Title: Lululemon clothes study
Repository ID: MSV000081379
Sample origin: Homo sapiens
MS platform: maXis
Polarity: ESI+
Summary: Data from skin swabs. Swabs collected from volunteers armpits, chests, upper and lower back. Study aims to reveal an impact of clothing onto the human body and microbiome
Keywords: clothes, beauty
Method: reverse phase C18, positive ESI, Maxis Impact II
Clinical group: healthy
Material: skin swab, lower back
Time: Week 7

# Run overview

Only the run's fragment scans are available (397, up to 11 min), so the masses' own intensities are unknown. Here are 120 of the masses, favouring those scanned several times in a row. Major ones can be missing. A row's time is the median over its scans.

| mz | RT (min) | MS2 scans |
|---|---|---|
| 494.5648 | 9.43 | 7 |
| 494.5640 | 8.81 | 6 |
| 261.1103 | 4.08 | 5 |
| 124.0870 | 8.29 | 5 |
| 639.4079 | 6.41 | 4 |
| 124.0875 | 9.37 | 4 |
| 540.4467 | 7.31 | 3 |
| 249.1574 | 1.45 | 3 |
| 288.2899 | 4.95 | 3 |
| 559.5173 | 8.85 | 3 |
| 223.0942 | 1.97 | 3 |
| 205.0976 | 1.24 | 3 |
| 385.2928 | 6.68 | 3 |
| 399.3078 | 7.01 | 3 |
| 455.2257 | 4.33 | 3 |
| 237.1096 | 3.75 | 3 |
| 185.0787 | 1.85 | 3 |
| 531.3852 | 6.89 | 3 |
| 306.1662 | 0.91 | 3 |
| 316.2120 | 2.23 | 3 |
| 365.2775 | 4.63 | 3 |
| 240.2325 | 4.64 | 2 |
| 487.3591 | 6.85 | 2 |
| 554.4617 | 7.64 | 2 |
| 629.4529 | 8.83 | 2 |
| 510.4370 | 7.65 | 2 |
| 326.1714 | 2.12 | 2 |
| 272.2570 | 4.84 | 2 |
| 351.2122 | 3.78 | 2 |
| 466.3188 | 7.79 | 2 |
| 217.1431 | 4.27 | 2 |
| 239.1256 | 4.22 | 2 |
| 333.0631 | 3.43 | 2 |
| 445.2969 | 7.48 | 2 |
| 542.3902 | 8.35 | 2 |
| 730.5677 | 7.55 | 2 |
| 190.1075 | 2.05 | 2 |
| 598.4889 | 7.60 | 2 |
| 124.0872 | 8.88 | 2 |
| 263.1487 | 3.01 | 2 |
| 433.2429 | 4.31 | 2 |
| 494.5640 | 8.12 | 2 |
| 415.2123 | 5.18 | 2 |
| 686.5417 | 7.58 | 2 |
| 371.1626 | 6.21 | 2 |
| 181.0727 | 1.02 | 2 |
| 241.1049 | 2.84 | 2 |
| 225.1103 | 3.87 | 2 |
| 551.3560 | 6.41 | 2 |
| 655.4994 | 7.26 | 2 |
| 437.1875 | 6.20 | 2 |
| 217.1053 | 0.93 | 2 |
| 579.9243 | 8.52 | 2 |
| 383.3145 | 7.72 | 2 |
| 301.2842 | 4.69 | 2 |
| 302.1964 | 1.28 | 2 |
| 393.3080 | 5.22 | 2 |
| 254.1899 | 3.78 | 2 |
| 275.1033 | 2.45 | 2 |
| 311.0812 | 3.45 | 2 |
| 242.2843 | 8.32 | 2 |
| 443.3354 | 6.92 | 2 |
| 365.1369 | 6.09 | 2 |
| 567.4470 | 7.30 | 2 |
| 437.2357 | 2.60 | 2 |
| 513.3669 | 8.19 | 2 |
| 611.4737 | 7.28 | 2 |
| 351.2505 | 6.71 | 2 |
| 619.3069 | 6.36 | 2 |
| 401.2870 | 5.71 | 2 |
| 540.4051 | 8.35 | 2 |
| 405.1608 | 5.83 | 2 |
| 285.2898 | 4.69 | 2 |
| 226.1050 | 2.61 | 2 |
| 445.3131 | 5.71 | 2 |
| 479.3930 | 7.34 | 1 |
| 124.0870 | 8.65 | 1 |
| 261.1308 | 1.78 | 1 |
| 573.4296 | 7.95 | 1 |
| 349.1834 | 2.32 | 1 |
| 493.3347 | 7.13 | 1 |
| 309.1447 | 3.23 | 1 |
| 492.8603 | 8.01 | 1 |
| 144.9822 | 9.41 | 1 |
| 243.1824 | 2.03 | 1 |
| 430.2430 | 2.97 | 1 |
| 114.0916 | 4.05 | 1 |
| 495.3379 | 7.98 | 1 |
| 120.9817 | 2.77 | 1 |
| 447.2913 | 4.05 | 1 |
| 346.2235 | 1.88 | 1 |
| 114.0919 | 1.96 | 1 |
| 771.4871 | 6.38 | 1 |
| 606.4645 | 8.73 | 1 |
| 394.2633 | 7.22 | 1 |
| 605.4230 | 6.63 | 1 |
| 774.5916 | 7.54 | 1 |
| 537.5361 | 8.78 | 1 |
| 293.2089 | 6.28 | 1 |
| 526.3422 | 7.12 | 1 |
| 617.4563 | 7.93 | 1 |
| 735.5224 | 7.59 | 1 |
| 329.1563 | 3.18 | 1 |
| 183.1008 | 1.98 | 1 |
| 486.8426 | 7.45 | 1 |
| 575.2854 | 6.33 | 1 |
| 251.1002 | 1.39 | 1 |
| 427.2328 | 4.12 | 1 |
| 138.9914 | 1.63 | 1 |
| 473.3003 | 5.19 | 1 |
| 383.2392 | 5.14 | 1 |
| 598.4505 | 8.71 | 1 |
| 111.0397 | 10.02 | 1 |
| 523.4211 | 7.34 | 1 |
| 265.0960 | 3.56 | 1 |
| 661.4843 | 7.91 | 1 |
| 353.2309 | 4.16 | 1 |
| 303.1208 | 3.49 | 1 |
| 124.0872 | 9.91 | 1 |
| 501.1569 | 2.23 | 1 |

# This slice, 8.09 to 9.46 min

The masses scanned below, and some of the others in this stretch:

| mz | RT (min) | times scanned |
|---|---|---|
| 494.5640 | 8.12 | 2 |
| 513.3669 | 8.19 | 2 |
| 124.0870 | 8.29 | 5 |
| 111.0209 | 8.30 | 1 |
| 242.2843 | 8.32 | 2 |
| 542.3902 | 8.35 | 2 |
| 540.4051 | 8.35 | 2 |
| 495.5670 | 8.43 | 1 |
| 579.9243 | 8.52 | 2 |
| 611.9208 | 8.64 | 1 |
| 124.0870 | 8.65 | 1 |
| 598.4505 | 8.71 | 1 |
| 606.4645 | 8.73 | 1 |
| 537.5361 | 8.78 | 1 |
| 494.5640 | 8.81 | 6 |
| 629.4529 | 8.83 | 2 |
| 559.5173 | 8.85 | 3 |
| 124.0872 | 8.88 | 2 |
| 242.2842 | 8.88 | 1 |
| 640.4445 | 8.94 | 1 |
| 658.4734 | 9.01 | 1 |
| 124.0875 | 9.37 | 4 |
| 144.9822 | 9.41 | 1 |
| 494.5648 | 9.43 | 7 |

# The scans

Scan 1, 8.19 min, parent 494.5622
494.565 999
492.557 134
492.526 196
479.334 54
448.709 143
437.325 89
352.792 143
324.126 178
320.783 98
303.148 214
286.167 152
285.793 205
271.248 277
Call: Ion formula probably C34H72N+. This scan alone may not settle the call. Some main peaks are unassigned, so the spectrum may be mixed.

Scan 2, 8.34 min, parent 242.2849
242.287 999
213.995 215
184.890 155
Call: Ion formula probably C16H36N+. This scan alone may not settle the call.

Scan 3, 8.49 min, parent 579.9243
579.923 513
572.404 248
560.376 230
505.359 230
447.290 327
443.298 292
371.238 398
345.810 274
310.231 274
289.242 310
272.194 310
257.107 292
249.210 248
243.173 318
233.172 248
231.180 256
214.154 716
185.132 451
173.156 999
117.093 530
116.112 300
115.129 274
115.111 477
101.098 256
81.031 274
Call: Small ions: 173.156 C10H21O2+, 101.098 C6H13O+. No formula scored well. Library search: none.

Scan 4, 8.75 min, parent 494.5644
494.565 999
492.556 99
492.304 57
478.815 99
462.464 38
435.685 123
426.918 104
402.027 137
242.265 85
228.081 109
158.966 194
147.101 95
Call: Ion formula probably C34H72N+. This scan alone may not settle the call.

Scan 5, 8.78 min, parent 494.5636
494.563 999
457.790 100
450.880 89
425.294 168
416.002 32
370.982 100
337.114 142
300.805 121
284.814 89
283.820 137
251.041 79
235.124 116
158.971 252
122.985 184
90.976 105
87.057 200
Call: Ion formula probably C34H72N+. This scan alone may not settle the call. Some main peaks are unassigned, so the spectrum may be mixed.

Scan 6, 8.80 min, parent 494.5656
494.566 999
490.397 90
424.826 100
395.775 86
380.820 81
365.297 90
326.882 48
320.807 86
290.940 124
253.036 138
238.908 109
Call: Ion formula probably C34H72N+. This scan alone may not settle the call.

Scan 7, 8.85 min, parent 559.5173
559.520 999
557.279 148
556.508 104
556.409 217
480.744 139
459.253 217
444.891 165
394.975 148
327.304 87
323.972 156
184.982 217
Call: Ion formula probably C34H68N2NaO2+. Another ion of the same compound would help confirm this.

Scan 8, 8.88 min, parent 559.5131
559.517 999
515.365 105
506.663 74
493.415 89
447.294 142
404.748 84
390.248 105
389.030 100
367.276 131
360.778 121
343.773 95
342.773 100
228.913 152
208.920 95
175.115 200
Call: Ion formula probably C34H68N2NaO2+. Another ion of the same compound would help confirm this.

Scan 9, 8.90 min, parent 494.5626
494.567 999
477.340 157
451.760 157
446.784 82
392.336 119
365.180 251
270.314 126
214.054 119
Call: Ion formula probably C34H72N+. This scan alone may not settle the call.

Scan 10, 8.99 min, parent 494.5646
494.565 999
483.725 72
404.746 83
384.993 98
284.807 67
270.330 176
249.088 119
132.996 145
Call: Ion formula probably C34H72N+. This scan alone may not settle the call.

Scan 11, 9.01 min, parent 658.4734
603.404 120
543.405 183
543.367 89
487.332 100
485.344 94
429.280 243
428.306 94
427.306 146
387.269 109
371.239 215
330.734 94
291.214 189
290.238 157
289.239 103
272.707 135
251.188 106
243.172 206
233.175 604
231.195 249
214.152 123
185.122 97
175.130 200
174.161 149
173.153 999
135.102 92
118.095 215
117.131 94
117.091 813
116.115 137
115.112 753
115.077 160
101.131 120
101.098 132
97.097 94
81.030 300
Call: Small ions: 174.161 C8H20N3O+, 101.131 C7H17+. No formula scored well. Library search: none.

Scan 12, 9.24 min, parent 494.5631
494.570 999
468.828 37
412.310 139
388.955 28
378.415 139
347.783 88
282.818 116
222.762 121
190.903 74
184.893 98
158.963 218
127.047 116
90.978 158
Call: Ion formula probably C34H72N+. This scan alone may not settle the call.

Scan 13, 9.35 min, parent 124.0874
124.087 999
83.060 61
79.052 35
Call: Ion formula probably C6H10N3+. This scan alone may not settle the call.
Peak assignments: 83.060 = C4H7N2+ (C2H3N lost); 124.087 = C6H10N3+ (precursor)

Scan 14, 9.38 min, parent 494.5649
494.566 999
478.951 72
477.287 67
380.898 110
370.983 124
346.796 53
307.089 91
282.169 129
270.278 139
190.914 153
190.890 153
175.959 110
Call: Ion formula probably C34H72N+. This scan alone may not settle the call.

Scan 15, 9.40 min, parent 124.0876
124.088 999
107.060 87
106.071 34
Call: C6H10N3+; most likely C6H9N3 as [M+H]+. No structure assigned. This scan alone may not settle the call.
Peak assignments: 107.060 = C6H7N2+ (NH3 lost); 124.088 = C6H10N3+ (precursor)
Possible structures for C6H9N3 [M+H]+ (probability): 2-amino-4,6-dimethylpyrimidine, Cc1cc(C)nc(N)n1 37%; 2,5-dimethylpyrimidin-4-amine, Cc1ncc(C)c(N)n1 4%; something else 59%

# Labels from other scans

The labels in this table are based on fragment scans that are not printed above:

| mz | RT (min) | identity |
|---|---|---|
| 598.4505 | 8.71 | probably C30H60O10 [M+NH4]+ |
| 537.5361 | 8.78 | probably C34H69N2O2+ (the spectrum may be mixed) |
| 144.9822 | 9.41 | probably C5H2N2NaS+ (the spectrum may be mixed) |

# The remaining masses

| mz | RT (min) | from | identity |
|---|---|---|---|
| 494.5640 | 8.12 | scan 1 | tentatively C34H72N+ (the spectrum may be mixed) |
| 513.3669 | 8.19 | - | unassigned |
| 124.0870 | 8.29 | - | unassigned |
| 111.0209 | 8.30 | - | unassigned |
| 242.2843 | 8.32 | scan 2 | tentatively C16H36N+ |
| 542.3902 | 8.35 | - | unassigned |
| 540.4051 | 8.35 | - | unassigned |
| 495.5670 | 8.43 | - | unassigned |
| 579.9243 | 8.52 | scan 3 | unassigned |
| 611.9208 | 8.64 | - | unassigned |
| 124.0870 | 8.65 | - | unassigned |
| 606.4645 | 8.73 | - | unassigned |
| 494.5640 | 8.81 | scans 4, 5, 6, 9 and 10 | tentatively C34H72N+ |
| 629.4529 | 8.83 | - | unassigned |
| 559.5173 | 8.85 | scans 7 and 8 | tentatively C34H68N2NaO2+ |
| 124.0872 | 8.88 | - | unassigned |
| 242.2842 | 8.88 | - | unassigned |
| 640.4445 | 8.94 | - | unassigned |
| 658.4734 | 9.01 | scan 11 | unassigned |
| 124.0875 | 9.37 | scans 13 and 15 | probably C6H9N3 [M+H]+ |
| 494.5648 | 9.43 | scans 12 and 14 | tentatively C34H72N+ |